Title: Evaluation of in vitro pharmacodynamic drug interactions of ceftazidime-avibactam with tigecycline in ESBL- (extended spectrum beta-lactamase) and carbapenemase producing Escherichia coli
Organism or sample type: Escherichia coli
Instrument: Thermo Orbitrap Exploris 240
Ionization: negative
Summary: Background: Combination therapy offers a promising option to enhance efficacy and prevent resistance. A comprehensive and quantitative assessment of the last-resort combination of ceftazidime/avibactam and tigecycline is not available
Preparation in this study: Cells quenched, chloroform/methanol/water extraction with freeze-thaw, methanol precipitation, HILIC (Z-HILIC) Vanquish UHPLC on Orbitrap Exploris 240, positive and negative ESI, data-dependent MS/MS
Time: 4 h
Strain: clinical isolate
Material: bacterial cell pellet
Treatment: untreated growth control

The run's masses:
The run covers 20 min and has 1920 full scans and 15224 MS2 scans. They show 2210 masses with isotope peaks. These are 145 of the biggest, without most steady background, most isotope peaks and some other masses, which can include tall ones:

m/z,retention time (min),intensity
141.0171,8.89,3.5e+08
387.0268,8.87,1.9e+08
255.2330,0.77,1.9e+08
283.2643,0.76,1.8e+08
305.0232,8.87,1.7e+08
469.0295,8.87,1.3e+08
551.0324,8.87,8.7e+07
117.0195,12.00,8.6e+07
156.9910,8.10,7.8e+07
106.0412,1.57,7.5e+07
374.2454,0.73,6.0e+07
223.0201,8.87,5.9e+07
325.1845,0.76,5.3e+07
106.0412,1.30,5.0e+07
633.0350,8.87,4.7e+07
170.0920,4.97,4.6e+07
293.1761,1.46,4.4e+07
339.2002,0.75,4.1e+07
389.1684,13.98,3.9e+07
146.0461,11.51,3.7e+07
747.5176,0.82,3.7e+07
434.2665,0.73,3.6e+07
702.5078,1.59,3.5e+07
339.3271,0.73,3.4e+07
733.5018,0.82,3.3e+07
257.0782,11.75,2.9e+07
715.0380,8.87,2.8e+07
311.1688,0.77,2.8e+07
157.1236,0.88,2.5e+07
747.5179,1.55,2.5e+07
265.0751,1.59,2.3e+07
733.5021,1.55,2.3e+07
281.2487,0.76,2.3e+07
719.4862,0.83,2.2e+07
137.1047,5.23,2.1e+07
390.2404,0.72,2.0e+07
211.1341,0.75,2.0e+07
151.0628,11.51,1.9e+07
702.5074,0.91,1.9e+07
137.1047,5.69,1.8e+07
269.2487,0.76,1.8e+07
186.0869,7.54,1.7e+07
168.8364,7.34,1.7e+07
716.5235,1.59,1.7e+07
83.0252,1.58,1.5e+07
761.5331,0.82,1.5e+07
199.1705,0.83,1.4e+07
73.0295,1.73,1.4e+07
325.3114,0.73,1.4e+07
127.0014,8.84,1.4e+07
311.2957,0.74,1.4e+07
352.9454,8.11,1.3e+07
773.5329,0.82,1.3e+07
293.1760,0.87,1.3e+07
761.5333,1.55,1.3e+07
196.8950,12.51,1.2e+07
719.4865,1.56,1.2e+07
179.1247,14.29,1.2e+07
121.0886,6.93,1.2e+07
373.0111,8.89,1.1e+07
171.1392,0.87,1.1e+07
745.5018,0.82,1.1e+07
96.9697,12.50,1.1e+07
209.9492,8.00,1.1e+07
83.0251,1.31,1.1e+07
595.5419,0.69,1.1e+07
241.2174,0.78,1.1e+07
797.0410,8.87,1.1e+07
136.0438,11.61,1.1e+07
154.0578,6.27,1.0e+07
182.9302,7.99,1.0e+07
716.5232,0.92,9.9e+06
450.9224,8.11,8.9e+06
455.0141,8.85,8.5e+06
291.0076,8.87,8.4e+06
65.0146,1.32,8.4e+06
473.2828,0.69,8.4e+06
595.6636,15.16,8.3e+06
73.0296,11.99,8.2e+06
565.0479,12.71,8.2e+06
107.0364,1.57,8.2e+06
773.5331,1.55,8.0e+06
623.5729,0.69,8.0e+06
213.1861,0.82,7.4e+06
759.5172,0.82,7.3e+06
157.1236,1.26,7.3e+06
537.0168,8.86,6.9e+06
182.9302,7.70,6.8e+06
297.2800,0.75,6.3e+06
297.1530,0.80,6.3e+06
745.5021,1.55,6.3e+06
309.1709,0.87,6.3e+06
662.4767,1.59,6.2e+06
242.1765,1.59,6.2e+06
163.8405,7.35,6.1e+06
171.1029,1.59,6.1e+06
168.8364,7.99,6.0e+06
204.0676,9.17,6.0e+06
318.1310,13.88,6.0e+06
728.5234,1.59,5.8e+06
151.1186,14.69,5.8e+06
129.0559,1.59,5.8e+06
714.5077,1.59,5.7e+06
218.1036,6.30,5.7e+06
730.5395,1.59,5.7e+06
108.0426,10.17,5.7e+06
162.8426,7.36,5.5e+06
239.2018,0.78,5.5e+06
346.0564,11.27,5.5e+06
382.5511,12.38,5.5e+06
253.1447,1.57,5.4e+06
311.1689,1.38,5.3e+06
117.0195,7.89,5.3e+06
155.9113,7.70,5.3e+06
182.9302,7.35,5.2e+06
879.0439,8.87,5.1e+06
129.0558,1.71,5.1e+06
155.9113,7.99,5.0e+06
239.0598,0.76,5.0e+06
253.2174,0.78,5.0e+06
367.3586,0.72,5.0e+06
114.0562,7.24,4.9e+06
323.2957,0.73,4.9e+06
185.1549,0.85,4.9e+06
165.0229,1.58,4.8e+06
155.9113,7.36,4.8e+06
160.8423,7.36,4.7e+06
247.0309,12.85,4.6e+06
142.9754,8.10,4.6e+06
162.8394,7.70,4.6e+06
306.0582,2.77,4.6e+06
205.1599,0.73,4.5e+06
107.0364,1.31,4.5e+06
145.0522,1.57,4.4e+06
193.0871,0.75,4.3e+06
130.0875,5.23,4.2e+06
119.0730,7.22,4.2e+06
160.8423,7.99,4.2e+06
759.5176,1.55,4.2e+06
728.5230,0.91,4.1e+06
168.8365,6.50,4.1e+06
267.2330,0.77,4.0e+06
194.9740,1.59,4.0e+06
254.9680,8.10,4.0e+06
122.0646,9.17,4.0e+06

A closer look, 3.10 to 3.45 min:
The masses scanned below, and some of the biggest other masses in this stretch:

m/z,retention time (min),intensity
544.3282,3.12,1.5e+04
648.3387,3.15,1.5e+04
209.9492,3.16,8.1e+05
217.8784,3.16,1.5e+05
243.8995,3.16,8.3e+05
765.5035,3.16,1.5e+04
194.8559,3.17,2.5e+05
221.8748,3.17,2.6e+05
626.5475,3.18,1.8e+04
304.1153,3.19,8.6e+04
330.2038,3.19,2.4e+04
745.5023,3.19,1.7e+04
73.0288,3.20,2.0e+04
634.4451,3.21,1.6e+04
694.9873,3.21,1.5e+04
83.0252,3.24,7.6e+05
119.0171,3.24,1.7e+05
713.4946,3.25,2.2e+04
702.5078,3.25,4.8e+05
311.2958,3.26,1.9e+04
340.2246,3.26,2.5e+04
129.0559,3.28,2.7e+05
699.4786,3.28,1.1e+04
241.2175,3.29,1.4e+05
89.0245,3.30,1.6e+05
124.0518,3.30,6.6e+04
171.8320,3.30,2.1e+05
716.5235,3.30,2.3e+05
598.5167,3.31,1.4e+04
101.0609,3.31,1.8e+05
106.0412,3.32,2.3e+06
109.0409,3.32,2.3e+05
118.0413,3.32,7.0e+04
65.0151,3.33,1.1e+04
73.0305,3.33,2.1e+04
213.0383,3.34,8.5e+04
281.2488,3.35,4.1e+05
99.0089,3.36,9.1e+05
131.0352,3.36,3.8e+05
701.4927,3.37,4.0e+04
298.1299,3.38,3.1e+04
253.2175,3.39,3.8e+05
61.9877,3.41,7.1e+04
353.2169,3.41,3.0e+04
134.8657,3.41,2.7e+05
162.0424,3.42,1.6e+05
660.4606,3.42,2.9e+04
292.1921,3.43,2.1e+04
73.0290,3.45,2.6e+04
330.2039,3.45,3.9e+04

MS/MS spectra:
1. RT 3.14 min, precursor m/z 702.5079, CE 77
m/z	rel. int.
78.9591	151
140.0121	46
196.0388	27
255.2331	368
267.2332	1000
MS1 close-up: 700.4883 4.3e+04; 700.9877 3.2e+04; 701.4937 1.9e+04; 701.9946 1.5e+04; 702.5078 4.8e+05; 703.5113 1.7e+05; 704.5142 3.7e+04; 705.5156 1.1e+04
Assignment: Fragments: 267.2332 C17H31O2-, 255.2331 C16H31O2-, 140.0121 C2H7NO4P-, 78.9591 O3P-. phosphatidylethanolamine; PE 16:0_17:1; C38H74NO8P; [M-H]-.

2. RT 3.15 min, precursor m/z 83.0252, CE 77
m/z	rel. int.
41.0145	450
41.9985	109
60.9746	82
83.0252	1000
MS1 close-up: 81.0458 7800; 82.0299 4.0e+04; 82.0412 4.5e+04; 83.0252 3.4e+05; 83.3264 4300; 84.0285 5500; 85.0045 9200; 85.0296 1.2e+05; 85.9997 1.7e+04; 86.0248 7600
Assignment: Ion formula C3H3N2O-; adduct and structure open.
Possible structures for C3H4N2O [M-H]- (probability):
- 1,3-Dihydroimidazol-2-one, O=c1[nH]cc[nH]1, p=28%
- Cyanoacetamide, N#CCC(N)=O, p=5%
- 4H-1,3-oxazol-5-imine, N=C1CN=CO1, p=5%
- other, p=62%

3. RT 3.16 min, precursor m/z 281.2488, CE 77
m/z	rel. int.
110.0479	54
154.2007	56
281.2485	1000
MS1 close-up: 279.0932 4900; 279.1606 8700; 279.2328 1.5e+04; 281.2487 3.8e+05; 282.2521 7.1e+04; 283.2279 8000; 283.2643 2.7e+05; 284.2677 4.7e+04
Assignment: Ion formula C18H33O2-; adduct and structure open. A better scan would help confirm this.

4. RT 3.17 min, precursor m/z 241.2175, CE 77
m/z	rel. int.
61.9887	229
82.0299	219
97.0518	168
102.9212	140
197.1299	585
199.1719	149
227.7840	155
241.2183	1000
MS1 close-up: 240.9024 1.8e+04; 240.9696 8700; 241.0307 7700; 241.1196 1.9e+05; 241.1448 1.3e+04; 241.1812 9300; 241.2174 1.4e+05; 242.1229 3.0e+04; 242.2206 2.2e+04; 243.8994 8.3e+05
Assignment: Tentative composition C15H29O2-. The spectrum may be mixed.

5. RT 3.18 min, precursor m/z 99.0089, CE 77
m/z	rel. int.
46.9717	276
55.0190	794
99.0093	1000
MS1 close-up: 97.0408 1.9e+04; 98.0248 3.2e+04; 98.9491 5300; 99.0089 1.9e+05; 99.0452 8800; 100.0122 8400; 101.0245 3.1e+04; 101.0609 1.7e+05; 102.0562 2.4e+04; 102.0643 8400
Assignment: Likely formula C4H4O3 ([M-H]-, ion C4H3O3-).
Possible structures for C4H4O3 [M-H]- (probability):
- Succinic anhydride, O=C1CCC(=O)O1, p=8%
- O=C(O)C1=CC1O (in silico), p=3%
- O=C(O)C1C2OC21 (in silico), p=3%
- other, p=86%

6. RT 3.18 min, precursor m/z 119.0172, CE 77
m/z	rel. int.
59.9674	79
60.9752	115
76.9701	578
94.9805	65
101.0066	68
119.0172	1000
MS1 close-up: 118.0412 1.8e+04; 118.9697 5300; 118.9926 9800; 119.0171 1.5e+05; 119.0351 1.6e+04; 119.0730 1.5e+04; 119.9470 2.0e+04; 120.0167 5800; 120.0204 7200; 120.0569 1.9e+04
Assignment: Losses from the precursor: H2O to 101.0066, C3H6 to 76.9701. Tentative composition C4H7O2S-.

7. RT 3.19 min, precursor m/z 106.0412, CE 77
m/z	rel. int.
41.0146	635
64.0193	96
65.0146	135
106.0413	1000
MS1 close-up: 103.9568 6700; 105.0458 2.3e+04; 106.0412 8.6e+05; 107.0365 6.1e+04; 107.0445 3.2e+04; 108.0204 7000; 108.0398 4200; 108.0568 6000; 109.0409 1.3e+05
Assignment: Fragments: 65.0146 C3HN2-, 64.0193 C4H2N-. Likely formula C5H5N3 ([M-H]-, ion C5H4N3-).
Possible structures for C5H5N3 [M-H]- (probability):
- 5-ethynyl-1H-imidazol-2-amine, C#Cc1cnc(N)[nH]1, p=11%
- CC(CC#N)=NC#N (in silico), p=4%
- other, p=85%

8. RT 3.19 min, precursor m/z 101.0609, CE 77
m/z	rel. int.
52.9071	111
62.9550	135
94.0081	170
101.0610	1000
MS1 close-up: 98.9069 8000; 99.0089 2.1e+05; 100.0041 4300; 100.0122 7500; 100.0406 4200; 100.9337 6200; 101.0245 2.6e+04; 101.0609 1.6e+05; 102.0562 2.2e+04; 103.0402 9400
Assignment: Tentative composition C5H9O2-.

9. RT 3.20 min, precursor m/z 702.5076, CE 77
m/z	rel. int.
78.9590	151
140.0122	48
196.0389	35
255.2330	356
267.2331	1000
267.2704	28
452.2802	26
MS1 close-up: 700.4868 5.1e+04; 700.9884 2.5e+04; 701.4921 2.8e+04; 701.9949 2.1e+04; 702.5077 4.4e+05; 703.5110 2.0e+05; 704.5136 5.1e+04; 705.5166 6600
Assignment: Peaks explained: 267.2331 C17H31O2-, 255.2330 C16H31O2-. Fragments are those of a phosphatidylethanolamine. Mass fits PE 16:0_17:1, C38H74NO8P, as [M-H]-. Chain lengths come from the fragments; sn-positions and double-bond positions are open.

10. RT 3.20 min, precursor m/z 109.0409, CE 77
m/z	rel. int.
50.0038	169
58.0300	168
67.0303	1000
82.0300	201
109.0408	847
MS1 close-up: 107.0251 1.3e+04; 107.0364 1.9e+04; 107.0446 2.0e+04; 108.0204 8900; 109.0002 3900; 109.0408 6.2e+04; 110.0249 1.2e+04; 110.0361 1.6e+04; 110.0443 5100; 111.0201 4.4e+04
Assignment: Assigned ions: 82.0300 C4H4NO-, 67.0303 C3H3N2-, 50.0038 C3N-. Ion formula C5H5N2O-; adduct and structure open.

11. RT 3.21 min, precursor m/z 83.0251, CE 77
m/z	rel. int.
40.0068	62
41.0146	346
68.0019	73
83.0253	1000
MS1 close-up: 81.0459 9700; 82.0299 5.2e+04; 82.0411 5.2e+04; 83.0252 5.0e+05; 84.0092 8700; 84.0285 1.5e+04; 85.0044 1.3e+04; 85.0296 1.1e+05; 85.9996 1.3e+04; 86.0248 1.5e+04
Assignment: Likely formula C3H4N2O ([M-H]-, ion C3H3N2O-).
Possible structures for C3H4N2O [M-H]- (probability):
- N-cyanoacetamide, CC(=O)NC#N, p=43%
- other, p=57%

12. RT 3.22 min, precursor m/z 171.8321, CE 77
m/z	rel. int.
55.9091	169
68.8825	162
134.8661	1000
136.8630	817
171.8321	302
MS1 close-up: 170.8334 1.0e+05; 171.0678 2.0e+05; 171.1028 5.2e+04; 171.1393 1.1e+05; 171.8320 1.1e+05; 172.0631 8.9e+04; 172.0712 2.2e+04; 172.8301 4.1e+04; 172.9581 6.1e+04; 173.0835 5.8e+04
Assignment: Likely inorganic or metal-containing ion. The spectrum may be mixed.

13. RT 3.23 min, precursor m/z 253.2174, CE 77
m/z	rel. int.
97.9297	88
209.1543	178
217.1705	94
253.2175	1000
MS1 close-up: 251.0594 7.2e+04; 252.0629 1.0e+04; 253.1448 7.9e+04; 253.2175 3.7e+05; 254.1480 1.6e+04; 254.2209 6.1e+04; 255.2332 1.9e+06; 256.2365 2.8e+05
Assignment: Ion formula C16H29O2-; adduct and structure open. May be an in-source fragment.

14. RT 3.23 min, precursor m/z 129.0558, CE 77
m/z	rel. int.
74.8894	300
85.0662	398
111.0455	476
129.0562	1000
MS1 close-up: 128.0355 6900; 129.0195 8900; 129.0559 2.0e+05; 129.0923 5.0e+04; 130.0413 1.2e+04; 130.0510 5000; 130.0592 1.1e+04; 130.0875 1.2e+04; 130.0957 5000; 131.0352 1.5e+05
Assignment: Losses from the precursor: H2O to 111.0455, CO2 to 85.0662. Fragment formulas: 111.0455 C6H7O2-, 85.0662 C5H9O-. Likely formula C6H10O3 ([M-H]-, ion C6H9O3-).
Possible structures for C6H10O3 [M-H]- (probability):
- 6-Oxohexanoic acid, O=CCCCCC(=O)O, p=28%
- 3-Oxohexanoic acid, CCCC(=O)CC(=O)O, p=12%
- 2-methyl-3-oxopentanoic acid, CCC(=O)C(C)C(=O)O, p=11%
- other, p=49%

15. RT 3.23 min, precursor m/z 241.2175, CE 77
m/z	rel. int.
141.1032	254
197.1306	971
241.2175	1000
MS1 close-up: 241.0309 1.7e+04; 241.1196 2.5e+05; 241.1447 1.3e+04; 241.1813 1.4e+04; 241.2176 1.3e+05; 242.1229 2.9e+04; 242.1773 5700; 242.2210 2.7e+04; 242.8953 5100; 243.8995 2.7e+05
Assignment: Tentative composition C15H29O2-. The spectrum may be mixed.

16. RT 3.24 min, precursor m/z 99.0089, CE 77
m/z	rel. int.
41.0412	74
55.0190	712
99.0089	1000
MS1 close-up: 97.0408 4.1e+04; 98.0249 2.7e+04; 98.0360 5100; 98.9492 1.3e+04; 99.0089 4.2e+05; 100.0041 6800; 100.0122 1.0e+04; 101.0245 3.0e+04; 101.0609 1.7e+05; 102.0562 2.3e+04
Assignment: Likely formula C4H4O3 ([M-H]-, ion C4H3O3-).
Possible structures for C4H4O3 [M-H]- (probability):
- Succinic anhydride, O=C1CCC(=O)O1, p=16%
- O=C(O)C1=CC1O (in silico), p=3%
- O=C(O)C1C2OC21 (in silico), p=3%
- other, p=78%

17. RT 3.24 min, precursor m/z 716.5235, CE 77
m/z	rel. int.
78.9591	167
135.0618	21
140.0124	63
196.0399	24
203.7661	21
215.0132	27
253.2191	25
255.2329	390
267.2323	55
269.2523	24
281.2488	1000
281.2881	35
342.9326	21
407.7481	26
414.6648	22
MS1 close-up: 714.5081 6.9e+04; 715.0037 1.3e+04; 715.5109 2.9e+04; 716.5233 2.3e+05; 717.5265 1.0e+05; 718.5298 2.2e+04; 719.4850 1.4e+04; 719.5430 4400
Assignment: Fragment formulas: 281.2488 C18H33O2-, 255.2329 C16H31O2-. phosphatidylethanolamine; PE 16:0_18:1; C39H76NO8P; [M-H]-.

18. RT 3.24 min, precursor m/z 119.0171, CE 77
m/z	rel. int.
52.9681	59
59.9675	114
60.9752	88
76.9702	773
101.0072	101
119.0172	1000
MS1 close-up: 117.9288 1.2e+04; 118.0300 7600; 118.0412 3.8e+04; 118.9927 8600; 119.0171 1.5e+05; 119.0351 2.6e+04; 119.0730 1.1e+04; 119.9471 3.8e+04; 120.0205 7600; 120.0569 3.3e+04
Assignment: Fragment formulas: 101.0072 C4H5OS-, 76.9702 CHO2S-, 60.9752 CHOS-. Tentative composition C4H7O2S-.

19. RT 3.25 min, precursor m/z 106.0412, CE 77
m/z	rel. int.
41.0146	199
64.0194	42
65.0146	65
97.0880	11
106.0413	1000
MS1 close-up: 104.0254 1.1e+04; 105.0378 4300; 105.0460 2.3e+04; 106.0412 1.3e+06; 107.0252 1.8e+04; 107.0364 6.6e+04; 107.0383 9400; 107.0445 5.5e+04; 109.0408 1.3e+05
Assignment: Peaks explained: 65.0146 C3HN2-, 64.0194 C4H2N-. Ion formula C5H4N3-; adduct and structure open.

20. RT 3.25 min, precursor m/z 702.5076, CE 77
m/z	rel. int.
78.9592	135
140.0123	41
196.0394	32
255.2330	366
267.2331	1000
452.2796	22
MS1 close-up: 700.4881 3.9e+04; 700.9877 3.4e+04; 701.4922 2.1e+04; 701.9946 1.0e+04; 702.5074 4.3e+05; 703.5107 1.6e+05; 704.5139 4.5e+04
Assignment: Peaks explained: 267.2331 C17H31O2-, 255.2330 C16H31O2-, 78.9592 O3P-. Lipid: PE 16:0_17:1 (C38H74NO8P, [M-H]-).

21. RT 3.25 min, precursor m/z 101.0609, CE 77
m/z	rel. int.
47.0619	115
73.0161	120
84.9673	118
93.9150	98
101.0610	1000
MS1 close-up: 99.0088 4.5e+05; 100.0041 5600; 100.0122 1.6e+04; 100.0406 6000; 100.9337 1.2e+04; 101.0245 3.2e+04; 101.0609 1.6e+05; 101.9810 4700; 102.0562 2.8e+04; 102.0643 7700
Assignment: Ion formula C5H9O2-; adduct and structure open.

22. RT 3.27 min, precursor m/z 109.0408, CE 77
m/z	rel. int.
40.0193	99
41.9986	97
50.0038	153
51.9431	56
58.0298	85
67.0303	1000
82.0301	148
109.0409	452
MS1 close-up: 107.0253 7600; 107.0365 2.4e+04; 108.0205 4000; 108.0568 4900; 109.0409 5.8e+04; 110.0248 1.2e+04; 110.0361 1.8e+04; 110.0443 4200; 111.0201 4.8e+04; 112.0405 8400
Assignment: Assigned product ions: 82.0301 C4H4NO-, 67.0303 C3H3N2-, 50.0038 C3N-. Ion formula C5H5N2O-; adduct and structure open.

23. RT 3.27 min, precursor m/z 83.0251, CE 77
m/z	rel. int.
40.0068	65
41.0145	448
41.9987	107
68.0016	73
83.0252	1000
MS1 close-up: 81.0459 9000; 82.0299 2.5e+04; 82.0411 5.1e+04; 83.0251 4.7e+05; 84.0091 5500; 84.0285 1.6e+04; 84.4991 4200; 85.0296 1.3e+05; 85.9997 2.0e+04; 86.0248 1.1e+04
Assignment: Likely formula C3H4N2O ([M-H]-, ion C3H3N2O-).
Possible structures for C3H4N2O [M-H]- (probability):
- N-cyanoacetamide, CC(=O)NC#N, p=43%
- other, p=57%

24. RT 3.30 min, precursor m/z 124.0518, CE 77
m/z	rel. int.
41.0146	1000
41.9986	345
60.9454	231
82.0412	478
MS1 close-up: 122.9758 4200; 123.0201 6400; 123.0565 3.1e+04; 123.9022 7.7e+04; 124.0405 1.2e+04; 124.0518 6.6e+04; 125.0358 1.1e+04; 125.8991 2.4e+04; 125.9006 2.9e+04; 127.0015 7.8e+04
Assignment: Fragments: 82.0412 C3H4N3-, 41.9986 CNO-. Likely formula C5H7N3O ([M-H]-, ion C5H6N3O-).
Possible structures for C5H7N3O [M-H]- (probability):
- CC1=NC(=N)NC(=O)C1 (in silico), p=6%
- 6-amino-2-imino-3H-pyridin-4-ol, N=C1CC(O)=CC(N)=N1, p=4%
- other, p=90%

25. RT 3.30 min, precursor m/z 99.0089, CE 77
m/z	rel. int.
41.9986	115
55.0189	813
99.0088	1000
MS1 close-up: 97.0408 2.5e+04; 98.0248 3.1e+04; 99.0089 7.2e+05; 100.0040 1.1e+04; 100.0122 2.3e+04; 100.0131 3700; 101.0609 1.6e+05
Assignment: Likely formula C4H4O3 ([M-H]-, ion C4H3O3-).
Possible structures for C4H4O3 [M-H]- (probability):
- Succinic anhydride, O=C1CCC(=O)O1, p=33%
- 4-oxobut-3-enoic acid, O=C=CCC(=O)O, p=5%
- 3-methyloxirene-2-carboxylic acid, CC1=C(C(=O)O)O1, p=4%
- 2H-oxete-3-carboxylic acid, O=C(O)C1=COC1, p=4%
- other, p=54%

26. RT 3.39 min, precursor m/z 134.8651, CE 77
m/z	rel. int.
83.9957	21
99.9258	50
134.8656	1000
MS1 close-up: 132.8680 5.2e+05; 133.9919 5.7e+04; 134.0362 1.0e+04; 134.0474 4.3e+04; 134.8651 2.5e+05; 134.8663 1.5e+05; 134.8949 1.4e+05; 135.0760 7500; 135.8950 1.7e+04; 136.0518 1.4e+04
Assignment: Likely inorganic or metal-containing ion. A better scan would help confirm this. The spectrum may be mixed.

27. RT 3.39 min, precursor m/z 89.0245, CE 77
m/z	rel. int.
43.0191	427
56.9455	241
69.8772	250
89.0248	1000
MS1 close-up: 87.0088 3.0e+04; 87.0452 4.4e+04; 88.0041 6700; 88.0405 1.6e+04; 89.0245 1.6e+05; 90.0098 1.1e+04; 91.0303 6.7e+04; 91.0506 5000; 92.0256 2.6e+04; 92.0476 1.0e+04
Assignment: Losses from the precursor: CH2O2 to 43.0191. Ion formula C3H5O3-; adduct and structure open.

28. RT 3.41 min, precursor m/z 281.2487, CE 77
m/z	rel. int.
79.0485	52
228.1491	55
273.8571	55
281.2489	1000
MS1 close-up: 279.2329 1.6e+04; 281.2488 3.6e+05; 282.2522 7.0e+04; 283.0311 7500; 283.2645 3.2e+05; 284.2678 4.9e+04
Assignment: Ion formula C18H33O2-; adduct and structure open.

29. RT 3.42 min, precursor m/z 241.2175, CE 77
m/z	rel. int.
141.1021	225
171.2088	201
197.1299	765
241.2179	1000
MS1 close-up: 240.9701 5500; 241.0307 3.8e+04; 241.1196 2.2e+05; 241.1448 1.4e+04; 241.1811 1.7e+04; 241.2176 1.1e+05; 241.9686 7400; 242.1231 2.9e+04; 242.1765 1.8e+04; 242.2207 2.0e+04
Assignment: Ion formula C15H29O2-; adduct and structure open. The spectrum may be mixed.

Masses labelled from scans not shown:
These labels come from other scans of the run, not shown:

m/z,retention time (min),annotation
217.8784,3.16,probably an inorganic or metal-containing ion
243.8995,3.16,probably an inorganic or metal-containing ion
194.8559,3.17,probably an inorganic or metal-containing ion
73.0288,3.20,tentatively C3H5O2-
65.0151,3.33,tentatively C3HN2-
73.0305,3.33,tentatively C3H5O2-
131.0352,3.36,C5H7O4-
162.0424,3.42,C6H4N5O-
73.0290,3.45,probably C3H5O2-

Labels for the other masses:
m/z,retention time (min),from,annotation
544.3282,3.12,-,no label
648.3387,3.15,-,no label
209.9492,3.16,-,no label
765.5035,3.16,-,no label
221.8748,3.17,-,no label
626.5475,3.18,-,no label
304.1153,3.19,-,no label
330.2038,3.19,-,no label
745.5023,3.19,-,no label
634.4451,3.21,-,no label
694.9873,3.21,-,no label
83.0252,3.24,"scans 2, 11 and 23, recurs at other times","probably C3H4N2O [M-H]- (perhaps background, or a peak's tail)"
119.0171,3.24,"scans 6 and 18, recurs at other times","tentatively C4H7O2S- (perhaps background, or a peak's tail)"
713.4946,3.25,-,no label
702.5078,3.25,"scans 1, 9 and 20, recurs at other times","PE 16:0_17:1, C38H74NO8P [M-H]- (perhaps background, or a peak's tail)"
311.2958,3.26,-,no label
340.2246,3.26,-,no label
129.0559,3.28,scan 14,probably C6H10O3 [M-H]-
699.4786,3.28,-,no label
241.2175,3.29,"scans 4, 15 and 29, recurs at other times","tentatively C15H29O2- (the spectrum may be mixed) (perhaps background, or a peak's tail)"
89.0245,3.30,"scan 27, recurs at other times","probably C3H5O3- (perhaps background, or a peak's tail)"
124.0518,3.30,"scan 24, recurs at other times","probably C5H7N3O [M-H]- (perhaps background, or a peak's tail)"
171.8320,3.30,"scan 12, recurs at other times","probably an inorganic or metal-containing ion (perhaps background, or a peak's tail)"
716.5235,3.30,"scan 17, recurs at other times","PE 16:0_18:1, C39H76NO8P [M-H]- (perhaps background, or a peak's tail)"
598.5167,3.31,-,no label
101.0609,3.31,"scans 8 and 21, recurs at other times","tentatively C5H9O2- (perhaps background, or a peak's tail)"
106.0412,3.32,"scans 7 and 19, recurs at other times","probably C5H5N3 [M-H]- (perhaps background, or a peak's tail)"
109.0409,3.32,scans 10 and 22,C5H5N2O-
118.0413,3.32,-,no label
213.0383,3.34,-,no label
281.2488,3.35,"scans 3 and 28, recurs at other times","probably C18H33O2- (perhaps background, or a peak's tail)"
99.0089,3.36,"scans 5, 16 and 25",probably C4H4O3 [M-H]-
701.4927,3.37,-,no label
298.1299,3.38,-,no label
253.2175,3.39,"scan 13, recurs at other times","probably C16H29O2- (perhaps background, or a peak's tail)"
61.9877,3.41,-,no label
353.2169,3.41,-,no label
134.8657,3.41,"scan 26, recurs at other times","probably an inorganic or metal-containing ion (perhaps background, or a peak's tail)"
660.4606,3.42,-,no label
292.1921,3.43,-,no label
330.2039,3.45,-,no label